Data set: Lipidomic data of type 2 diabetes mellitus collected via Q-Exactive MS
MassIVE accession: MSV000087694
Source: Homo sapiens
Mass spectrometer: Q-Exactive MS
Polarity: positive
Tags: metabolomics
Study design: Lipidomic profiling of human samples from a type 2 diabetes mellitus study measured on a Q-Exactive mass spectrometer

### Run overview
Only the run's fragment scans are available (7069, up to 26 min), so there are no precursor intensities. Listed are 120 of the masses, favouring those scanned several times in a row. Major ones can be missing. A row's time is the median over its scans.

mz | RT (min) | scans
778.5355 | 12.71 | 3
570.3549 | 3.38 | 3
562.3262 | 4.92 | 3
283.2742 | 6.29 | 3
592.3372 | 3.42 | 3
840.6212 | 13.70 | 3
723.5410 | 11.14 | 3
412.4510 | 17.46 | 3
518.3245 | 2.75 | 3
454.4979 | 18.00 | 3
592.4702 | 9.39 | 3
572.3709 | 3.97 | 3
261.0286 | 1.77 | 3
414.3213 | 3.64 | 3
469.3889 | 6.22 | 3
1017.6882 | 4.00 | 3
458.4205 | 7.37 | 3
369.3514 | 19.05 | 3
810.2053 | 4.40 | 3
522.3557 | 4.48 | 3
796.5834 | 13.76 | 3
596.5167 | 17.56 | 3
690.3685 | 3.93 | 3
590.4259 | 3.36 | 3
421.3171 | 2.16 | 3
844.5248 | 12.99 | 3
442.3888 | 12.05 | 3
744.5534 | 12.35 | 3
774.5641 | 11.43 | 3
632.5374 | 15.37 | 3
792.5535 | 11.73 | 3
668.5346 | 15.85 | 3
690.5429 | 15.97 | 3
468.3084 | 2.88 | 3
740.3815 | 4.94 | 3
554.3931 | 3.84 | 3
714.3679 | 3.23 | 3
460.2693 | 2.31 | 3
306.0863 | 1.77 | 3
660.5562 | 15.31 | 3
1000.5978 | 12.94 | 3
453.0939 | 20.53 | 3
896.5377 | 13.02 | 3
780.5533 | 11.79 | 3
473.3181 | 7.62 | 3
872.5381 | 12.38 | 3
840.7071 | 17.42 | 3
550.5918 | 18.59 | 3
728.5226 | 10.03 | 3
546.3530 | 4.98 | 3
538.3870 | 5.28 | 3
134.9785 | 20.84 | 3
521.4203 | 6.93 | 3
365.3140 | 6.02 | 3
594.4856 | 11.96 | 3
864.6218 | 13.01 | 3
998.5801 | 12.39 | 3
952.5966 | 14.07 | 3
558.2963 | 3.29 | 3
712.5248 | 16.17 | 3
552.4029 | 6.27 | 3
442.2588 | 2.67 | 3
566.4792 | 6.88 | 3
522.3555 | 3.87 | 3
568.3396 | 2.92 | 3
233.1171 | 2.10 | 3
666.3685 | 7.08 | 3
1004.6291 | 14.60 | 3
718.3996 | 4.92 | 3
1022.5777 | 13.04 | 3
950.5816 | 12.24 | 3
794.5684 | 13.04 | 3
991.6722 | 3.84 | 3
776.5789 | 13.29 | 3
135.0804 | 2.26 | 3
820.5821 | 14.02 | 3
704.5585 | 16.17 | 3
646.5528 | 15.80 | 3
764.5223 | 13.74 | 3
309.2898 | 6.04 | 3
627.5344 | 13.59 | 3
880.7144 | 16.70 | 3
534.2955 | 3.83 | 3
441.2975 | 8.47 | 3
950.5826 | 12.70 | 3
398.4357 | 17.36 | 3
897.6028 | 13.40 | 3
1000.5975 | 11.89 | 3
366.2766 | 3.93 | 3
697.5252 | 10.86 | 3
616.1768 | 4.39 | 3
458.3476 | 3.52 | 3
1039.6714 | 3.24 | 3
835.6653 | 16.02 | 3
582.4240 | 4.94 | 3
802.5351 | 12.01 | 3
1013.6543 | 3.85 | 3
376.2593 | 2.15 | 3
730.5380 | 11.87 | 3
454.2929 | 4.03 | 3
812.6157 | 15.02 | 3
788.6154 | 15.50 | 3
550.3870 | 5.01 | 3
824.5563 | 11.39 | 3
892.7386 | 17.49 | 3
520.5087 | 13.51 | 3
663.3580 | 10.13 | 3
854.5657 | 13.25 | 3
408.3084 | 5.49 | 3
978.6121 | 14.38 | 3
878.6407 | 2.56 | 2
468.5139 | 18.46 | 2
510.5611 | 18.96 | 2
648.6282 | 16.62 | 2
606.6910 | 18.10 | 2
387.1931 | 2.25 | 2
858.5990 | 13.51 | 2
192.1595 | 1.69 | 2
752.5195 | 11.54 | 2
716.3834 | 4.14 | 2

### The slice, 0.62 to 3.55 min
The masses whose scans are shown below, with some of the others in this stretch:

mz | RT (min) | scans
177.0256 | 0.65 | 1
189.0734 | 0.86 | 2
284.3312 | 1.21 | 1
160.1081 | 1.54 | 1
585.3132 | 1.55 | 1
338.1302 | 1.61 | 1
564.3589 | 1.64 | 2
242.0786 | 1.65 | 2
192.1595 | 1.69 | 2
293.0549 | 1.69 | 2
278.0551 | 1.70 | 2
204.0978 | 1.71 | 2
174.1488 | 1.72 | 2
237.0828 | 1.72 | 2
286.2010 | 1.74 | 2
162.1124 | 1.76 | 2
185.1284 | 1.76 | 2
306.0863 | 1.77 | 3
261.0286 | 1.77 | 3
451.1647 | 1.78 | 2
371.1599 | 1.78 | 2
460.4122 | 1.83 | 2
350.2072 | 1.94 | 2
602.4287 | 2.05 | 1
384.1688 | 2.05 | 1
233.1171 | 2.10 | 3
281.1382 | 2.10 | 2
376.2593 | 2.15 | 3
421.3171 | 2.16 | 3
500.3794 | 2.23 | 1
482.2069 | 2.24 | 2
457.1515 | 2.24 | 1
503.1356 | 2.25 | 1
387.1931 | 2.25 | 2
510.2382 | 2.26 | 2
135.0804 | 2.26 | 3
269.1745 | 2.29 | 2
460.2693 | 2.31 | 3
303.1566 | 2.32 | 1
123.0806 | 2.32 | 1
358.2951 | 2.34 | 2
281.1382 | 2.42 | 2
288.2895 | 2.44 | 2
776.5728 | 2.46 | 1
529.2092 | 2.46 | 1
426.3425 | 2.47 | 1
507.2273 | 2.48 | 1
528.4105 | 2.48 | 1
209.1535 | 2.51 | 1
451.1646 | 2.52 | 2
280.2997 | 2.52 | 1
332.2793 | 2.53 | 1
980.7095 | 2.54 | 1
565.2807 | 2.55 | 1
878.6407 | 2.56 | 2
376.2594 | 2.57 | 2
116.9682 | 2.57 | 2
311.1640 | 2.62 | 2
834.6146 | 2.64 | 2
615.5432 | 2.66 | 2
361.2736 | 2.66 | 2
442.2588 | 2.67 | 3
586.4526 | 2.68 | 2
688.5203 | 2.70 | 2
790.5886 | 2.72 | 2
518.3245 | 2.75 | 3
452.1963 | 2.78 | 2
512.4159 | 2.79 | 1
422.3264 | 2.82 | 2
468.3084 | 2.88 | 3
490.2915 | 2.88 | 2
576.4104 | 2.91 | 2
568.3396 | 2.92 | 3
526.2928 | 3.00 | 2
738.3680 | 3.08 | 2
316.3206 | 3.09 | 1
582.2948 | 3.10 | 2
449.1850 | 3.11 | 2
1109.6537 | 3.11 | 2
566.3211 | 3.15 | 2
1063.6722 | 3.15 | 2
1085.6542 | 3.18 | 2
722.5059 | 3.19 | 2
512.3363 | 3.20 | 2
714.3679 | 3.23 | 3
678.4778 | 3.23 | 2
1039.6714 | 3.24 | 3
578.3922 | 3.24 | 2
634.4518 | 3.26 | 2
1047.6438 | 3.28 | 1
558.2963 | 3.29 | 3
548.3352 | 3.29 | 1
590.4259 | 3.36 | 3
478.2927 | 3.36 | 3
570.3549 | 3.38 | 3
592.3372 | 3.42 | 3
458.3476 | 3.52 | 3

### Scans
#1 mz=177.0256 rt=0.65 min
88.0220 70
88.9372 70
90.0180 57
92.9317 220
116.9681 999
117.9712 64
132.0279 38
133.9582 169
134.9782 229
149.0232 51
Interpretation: Reads as inorganic or metal-containing ion. Estimated probability 0.80.

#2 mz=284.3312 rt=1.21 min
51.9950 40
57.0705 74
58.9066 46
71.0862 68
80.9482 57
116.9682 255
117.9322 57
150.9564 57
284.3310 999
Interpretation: Fragments with one fitting formula: 71.0862 C5H11+, 57.0705 C4H9+. No confident formula. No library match.

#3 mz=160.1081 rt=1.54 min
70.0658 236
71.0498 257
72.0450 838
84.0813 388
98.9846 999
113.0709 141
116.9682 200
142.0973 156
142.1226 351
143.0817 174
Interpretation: Composition C6H14N3O2+; not identified further. Estimated probability 0.99.
Fragment ions: 70.0658 C4H8N+ (C2H6N2O2 lost); 71.0498 C4H7O+ (C2H7N3O lost); 72.0450 C3H6NO+ (C3H8N2O lost); 84.0813 C5H10N+ (CH4N2O2 lost); 113.0709 C5H9N2O+ (CH5NO lost); 142.0973 C6H12N3O+ (H2O lost); 143.0817 C6H11N2O2+ (NH3 lost)

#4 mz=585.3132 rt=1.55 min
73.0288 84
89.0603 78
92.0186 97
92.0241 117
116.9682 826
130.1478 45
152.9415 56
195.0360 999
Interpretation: Fragments with one fitting formula: 92.0241 C4H2N3+, 89.0603 C4H9O2+, 73.0288 C3H5O2+. No confident formula. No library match.

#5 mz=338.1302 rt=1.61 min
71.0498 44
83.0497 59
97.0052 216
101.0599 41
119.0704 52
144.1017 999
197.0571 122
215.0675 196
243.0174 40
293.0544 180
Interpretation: Fragments with one fitting formula: 119.0704 C5H11O3+, 83.0497 C5H7O+. No confident formula. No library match.

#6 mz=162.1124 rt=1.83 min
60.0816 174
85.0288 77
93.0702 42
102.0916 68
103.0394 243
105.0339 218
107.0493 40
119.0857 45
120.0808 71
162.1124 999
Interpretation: Composition C7H16NO3+; not identified further.

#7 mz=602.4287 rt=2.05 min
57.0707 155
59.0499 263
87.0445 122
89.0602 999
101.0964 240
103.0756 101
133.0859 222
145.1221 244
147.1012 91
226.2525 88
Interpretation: Fragments with one fitting formula: 103.0756 C5H11O2+, 101.0964 C6H13O+, 89.0602 C4H9O2+, 87.0445 C4H7O2+. No confident formula. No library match.

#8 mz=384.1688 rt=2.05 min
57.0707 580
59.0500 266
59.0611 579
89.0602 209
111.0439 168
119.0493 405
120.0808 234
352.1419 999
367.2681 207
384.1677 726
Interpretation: Fragments with one fitting formula: 120.0808 C8H10N+, 89.0602 C4H9O2+, 59.0611 C2H7N2+. No confident formula. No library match.

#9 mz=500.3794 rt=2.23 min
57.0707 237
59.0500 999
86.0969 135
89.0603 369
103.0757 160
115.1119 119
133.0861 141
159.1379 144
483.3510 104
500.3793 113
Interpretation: Likely formula C24H50O9 ([M+NH4]+, ion C24H54NO9+). Estimated probability 0.94. Class: Organooxygen compounds.
Fragment ions: 57.0707 C4H9+; 59.0500 C3H7O+; 89.0603 C4H9O2+; 103.0757 C5H11O2+; 115.1119 C7H15O+; 133.0861 C6H13O3+; 159.1379 C9H19O2+; 500.3793 C24H54NO9+ precursor

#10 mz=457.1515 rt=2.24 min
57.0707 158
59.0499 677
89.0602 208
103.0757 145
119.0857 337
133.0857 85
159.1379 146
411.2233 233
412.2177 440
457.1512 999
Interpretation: Likely formula C19H32O7P2 ([M+Na]+, ion C19H32NaO7P2+). This ion alone may not settle the call. Estimated probability 0.72.
Fragment ions: 57.0707 C4H9+; 59.0499 C3H7O+; 89.0602 C4H9O2+; 103.0757 C5H11O2+; 119.0857 C9H11+; 133.0857 C6H13O3+; 159.1379 C9H19O2+; 457.1512 C19H32NaO7P2+ precursor

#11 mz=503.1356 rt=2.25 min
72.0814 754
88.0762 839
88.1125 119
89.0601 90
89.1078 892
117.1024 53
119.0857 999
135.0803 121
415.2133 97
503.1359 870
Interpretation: Tentative formulas, best first: C16H27N2O16+, score 0.68. If C16H27N2O16+: assigned product ions: 135.0803 C9H11O+, 119.0857 C9H11+, 117.1024 C5H13N2O+, 89.1078 C4H13N2+, 89.0601 C4H9O2+, 88.1125 C5H14N+, 88.0762 C4H10NO+, 72.0814 C4H10N+. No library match.

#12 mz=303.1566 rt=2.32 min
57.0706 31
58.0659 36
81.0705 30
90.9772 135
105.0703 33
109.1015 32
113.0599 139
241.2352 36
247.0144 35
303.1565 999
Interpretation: Best ion formula, uncertain: C16H24NaO4+.

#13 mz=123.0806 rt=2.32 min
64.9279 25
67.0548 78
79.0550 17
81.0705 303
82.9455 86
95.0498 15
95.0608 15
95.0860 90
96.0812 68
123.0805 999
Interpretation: Likely formula C8H10O ([M+H]+, ion C8H11O+). Estimated probability 0.97.
Fragment ions: 67.0548 C5H7+ (C3H4O lost); 79.0550 C6H7+ (C2H4O lost); 81.0705 C6H9+ (C2H2O lost); 95.0498 C6H7O+ (C2H4 lost); 95.0860 C7H11+ (CO lost); 123.0805 C8H11O+ precursor

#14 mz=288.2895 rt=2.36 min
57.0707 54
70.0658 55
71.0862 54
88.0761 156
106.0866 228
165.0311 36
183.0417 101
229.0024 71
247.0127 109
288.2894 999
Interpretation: Composition C17H38NO2+; not identified further. Estimated probability 0.96.
Fragment ions: 57.0707 C4H9+; 70.0658 C4H8N+; 71.0862 C5H11+; 88.0761 C4H10NO+; 106.0866 C4H12NO2+; 288.2894 C17H38NO2+ precursor
Possible structures for C17H34O2 [M+NH4]+ (probability): Methyl hexadecanoate, CCCCCCCCCCCCCCCC(=O)OC 0.26; FA 17:0, CCCCCCCCCCCCCCCCC(=O)O 0.22; something else 0.52

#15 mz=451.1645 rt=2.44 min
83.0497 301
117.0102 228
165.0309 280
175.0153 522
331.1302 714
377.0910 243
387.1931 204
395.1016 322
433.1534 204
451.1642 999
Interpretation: Best ion formula, uncertain: C19H33O8P2+.

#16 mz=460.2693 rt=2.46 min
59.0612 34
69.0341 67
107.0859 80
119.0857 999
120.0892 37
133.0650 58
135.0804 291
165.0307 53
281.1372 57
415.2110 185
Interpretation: Likely formula C26H34O6 ([M+NH4]+, ion C26H38NO6+). This scan alone may not settle the call. Estimated probability 0.75.
Fragment ions: 69.0341 C4H5O+; 107.0859 C8H11+; 119.0857 C9H11+; 133.0650 C9H9O+; 135.0804 C9H11O+

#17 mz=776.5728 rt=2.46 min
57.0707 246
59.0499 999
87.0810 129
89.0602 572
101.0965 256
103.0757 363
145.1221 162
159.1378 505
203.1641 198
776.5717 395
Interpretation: Likely formula C38H78O14 ([M+NH4]+, ion C38H82NO14+). Estimated probability 0.79.
Fragment ions: 57.0707 C4H9+; 59.0499 C3H7O+; 87.0810 C5H11O+; 89.0602 C4H9O2+; 101.0965 C6H13O+; 103.0757 C5H11O2+; 145.1221 C8H17O2+; 159.1378 C9H19O2+; 203.1641 C11H23O3+; 776.5717 C38H82NO14+ precursor

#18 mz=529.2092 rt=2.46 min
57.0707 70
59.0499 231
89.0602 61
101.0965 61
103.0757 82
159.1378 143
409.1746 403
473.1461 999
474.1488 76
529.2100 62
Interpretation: Fragments with one fitting formula: 103.0757 C5H11O2+, 101.0965 C6H13O+, 89.0602 C4H9O2+. No confident formula. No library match.

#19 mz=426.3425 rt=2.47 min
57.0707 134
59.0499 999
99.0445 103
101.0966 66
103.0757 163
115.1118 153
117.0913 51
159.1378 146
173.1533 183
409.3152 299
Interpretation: Likely formula C21H44O7 ([M+NH4]+, ion C21H48NO7+). Estimated probability 0.85. Class: Organooxygen compounds.
Fragment ions: 57.0707 C4H9+; 59.0499 C3H7O+; 99.0445 C5H7O2+; 101.0966 C6H13O+; 103.0757 C5H11O2+; 115.1118 C7H15O+; 117.0913 C6H13O2+; 159.1378 C9H19O2+; 173.1533 C10H21O2+

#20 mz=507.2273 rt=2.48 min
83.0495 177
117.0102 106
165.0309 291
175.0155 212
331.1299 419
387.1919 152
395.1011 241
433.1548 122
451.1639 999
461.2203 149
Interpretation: Fragments with one fitting formula: 83.0495 C5H7O+. No confident formula. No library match.

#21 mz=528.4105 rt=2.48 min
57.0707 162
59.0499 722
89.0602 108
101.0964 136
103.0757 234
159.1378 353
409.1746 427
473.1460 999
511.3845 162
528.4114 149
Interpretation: Likely formula C26H54O9 ([M+NH4]+, ion C26H58NO9+). Estimated probability 0.91. Class: Organooxygen compounds.
Fragment ions: 57.0707 C4H9+; 59.0499 C3H7O+; 89.0602 C4H9O2+; 101.0964 C6H13O+; 103.0757 C5H11O2+; 159.1378 C9H19O2+; 511.3845 C26H55O9+ (NH3 lost); 528.4114 C26H58NO9+ precursor

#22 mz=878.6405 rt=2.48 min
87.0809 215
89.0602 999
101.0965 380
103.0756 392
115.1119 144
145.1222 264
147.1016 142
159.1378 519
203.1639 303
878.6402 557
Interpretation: Fragments with one fitting formula: 147.1016 C7H15O3+, 115.1119 C7H15O+, 103.0756 C5H11O2+, 101.0965 C6H13O+, 89.0602 C4H9O2+, 87.0809 C5H11O+. No confident formula. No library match.

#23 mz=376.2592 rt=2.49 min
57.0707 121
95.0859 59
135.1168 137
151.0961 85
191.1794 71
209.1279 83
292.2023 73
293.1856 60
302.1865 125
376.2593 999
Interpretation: Tentatively CC(C)(C)C(=O)Nc1cc(NC(=O)C(C)(C)C)cc(NC(=O)C(C)(C)C)c1 or a related isomer (C21H33N3O3, [M+H]+). Estimated probability 0.52. Class: Benzene and substituted derivatives.
Fragment ions: 57.0707 C4H9+; 95.0859 C7H11+; 135.1168 C10H15+; 191.1794 C14H23+; 292.2023 C16H26N3O2+ (C5H8O lost); 302.1865 C17H24N3O2+ (C4H10O lost); 376.2593 C21H34N3O3+ precursor
Possible structures for C21H33N3O3 [M+H]+ (probability): CC(C)(C)C(=O)Nc1cc(NC(=O)C(C)(C)C)cc(NC(=O)C(C)(C)C)c1 0.40; CC(C)(C)C(=O)Nc1ccc(NC(=O)C(C)(C)C)c(NC(=O)C(C)(C)C)c1 0.05; N-[3,5-bis(2-methylbutanoylamino)phenyl]-2-methylbutanamide, CCC(C)C(=O)Nc1cc(NC(=O)C(C)CC)cc(NC(=O)C(C)CC)c1 0.04; CC(C)CC(=O)Nc1cc(NC(=O)C(C)(C)C)cc(NC(=O)C(C)(C)C)c1 0.04; something else 0.47

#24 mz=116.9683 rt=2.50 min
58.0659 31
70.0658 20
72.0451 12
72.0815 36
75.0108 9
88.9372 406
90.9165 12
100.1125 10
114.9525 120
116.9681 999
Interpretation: Reads as inorganic or metal-containing ion. Estimated probability 0.80.

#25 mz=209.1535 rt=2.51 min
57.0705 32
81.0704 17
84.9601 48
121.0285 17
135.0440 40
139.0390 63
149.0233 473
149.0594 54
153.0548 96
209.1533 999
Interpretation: Composition C13H21O2+; not identified further. This ion alone may not settle the call.

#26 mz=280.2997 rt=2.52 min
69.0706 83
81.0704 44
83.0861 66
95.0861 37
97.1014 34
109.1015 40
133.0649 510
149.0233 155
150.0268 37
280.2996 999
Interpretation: Fragments with one fitting formula: 109.1015 C8H13+, 97.1014 C7H13+, 95.0861 C7H11+, 83.0861 C6H11+, 81.0704 C6H9+, 69.0706 C5H9+. No confident formula. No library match.

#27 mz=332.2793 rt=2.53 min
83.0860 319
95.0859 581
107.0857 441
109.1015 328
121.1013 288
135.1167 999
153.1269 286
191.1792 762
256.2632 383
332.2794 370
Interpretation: Likely formula C18H34O4 ([M+NH4]+, ion C18H38NO4+). Estimated probability 0.87.
Fragment ions: 83.0860 C6H11+; 95.0859 C7H11+; 107.0857 C8H11+; 109.1015 C8H13+; 121.1013 C9H13+; 135.1167 C10H15+; 153.1269 C10H17O+; 332.2794 C18H38NO4+ precursor
Possible structures for C18H34O4 [M+NH4]+ (probability): CC(C)CC(C)(C#CC(C)(CC(C)C)OCCO)OCCO 0.29; something else 0.71

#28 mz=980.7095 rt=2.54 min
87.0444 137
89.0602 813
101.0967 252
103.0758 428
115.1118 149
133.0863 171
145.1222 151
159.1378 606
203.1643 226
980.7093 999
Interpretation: Fragments with one fitting formula: 133.0863 C6H13O3+, 115.1118 C7H15O+, 103.0758 C5H11O2+, 101.0967 C6H13O+, 89.0602 C4H9O2+, 87.0444 C4H7O2+. No confident formula. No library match.

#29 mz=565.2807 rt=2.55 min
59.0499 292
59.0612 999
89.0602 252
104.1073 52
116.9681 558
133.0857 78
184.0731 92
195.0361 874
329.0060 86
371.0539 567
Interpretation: Fragments with one fitting formula: 104.1073 C5H14NO+, 89.0602 C4H9O2+. No confident formula. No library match.

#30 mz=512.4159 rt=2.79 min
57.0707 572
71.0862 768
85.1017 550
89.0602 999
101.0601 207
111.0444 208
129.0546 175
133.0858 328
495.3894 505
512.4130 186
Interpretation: Tentatively Dodecylheptaglycol, CCCCCCCCCCCCOCCOCCOCCOCCOCCOCCOCCO or a related isomer (C26H54O8, [M+NH4]+). Estimated probability 0.50. Class: Organooxygen compounds.
Fragment ions: 57.0707 C4H9+; 71.0862 C5H11+; 85.1017 C6H13+; 89.0602 C4H9O2+; 101.0601 C5H9O2+; 111.0444 C6H7O2+; 129.0546 C6H9O3+; 133.0858 C6H13O3+; 495.3894 C26H55O8+ (NH3 lost); 512.4130 C26H58NO8+ precursor

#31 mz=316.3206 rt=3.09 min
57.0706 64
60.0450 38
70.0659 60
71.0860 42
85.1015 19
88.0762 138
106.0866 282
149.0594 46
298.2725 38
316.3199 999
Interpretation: Tentative formulas, best first: C19H42NO2+, score 0.89. If C19H42NO2+: fragments: 106.0866 C4H12NO2+, 88.0762 C4H10NO+, 85.1015 C6H13+, 71.0860 C5H11+, 70.0659 C4H8N+, 60.0450 C2H6NO+, 57.0706 C4H9+. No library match.

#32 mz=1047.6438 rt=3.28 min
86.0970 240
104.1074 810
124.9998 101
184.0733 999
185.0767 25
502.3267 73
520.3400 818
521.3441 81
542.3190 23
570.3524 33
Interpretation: Fragments with one fitting formula: 104.1074 C5H14NO+, 86.0970 C5H12N+. No confident formula. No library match.

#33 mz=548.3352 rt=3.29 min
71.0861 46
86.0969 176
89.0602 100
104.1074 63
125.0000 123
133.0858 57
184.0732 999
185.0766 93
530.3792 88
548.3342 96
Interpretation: Composition C27H51NO8P+; not identified further. Estimated probability 0.94.
Fragment ions: 71.0861 C5H11+; 86.0969 C5H12N+; 104.1074 C5H14NO+; 125.0000 C2H6O4P+; 184.0732 C5H15NO4P+; 548.3342 C27H51NO8P+ precursor

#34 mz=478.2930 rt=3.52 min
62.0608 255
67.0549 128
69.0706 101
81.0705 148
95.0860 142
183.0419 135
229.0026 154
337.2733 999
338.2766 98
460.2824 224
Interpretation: lysophosphatidylethanolamine; LPE 18:2; C23H44NO7P; [M+H]+.
Fragment ions: 62.0608 C2H8NO+; 67.0549 C5H7+; 69.0706 C5H9+; 81.0705 C6H9+; 95.0860 C7H11+; 183.0419 C5H12O5P+; 460.2824 C23H43NO6P+ (H2O lost)

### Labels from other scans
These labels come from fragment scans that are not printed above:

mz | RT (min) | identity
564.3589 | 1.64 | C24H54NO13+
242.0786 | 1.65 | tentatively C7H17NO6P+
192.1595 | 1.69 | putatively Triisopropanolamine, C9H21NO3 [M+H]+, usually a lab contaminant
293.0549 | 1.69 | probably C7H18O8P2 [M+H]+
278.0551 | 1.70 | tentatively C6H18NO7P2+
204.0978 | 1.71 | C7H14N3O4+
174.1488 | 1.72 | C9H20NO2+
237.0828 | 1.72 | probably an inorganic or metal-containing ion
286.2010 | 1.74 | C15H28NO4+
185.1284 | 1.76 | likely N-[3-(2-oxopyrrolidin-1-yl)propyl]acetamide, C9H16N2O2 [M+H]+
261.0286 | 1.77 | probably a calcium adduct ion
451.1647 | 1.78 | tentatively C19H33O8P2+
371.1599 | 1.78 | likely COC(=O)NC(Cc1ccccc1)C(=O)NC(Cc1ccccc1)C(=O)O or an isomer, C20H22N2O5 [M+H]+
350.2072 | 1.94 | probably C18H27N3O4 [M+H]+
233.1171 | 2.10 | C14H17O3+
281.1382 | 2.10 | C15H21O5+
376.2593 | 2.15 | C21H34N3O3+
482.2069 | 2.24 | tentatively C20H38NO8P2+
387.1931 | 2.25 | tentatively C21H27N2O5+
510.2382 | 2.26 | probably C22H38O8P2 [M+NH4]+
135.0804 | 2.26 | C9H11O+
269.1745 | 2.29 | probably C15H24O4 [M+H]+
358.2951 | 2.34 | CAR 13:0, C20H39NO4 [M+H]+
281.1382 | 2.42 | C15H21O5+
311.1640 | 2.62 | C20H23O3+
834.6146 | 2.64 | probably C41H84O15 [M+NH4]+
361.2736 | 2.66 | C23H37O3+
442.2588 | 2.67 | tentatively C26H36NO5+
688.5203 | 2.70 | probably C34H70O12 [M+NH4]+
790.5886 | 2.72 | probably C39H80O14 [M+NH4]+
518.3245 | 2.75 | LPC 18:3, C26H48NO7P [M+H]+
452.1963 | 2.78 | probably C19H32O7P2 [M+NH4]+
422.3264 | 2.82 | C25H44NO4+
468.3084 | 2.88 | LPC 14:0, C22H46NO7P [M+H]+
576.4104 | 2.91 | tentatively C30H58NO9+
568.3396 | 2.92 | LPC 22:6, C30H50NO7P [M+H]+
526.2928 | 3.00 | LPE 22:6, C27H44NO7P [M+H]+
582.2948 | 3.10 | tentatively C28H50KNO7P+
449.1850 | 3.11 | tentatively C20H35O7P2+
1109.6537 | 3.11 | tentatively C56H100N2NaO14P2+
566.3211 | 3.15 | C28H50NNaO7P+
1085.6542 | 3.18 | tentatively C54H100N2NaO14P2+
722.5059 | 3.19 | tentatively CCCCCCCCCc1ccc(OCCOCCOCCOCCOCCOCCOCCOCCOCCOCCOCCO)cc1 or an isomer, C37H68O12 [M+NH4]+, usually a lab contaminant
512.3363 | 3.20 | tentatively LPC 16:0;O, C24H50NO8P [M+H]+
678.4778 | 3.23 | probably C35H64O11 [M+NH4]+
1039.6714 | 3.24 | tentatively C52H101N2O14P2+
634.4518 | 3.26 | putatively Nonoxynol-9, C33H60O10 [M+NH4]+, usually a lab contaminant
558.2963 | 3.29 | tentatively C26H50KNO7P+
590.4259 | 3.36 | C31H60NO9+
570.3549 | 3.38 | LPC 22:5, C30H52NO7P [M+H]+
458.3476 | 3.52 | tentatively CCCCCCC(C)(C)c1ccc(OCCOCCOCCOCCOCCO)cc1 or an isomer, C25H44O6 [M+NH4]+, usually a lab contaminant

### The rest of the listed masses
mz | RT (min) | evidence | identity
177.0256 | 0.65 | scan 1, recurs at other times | probably an inorganic or metal-containing ion (perhaps background, or a peak's tail)
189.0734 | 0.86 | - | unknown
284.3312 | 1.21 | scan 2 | unknown
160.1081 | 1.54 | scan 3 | C6H14N3O2+
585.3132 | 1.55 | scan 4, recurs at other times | unknown (perhaps background, or a peak's tail)
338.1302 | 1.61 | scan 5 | unknown
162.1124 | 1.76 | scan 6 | probably C7H16NO3+
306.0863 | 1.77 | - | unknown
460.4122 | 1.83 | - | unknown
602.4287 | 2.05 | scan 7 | unknown
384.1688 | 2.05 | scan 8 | unknown
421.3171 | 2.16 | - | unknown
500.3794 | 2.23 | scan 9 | probably C24H50O9 [M+NH4]+
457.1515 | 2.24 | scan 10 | probably C19H32O7P2 [M+Na]+
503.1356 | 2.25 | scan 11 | unknown
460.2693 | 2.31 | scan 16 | probably C26H34O6 [M+NH4]+
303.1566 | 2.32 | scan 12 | tentatively C16H24NaO4+
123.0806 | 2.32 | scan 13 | probably C8H10O [M+H]+
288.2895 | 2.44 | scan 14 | C17H38NO2+
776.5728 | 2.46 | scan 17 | probably C38H78O14 [M+NH4]+
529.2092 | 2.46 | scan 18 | unknown
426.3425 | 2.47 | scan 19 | probably C21H44O7 [M+NH4]+
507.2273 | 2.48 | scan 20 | unknown
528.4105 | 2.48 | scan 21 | probably C26H54O9 [M+NH4]+
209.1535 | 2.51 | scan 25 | probably C13H21O2+
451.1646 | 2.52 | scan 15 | tentatively C19H33O8P2+
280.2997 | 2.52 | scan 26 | unknown
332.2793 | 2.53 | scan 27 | probably C18H34O4 [M+NH4]+
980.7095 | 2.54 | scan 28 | unknown
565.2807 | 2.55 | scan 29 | unknown
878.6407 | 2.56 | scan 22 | unknown
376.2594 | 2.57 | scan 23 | tentatively CC(C)(C)C(=O)Nc1cc(NC(=O)C(C)(C)C)cc(NC(=O)C(C)(C)C)c1 or an isomer, C21H33N3O3 [M+H]+, usually a lab contaminant
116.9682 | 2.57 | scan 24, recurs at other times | probably an inorganic or metal-containing ion (perhaps background, or a peak's tail)
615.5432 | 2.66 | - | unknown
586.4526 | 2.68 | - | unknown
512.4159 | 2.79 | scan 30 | tentatively Dodecylheptaglycol or an isomer, C26H54O8 [M+NH4]+, usually a lab contaminant
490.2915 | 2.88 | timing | probably [M+Na]+ of the molecule that gives 468.3084 (LPC 14:0)
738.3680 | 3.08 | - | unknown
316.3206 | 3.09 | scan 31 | unknown
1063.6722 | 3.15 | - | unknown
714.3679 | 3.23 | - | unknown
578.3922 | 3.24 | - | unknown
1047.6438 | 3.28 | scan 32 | unknown
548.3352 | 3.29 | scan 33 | C27H51NO8P+
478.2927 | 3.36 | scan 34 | LPE 18:2, C23H44NO7P [M+H]+
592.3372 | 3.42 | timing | probably [M+Na]+ of the molecule that gives 570.3549 (LPC 22:5)

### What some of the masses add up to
- At 2.88 min, 2 masses probably come from one molecule, LPC 14:0 (C22H46NO7P): 468.3084 [M+H]+ and 490.2915 [M+Na]+.
- At 3.38 min, 2 masses probably come from one molecule, LPC 22:5 (C30H52NO7P): 570.3549 [M+H]+ and 592.3372 [M+Na]+.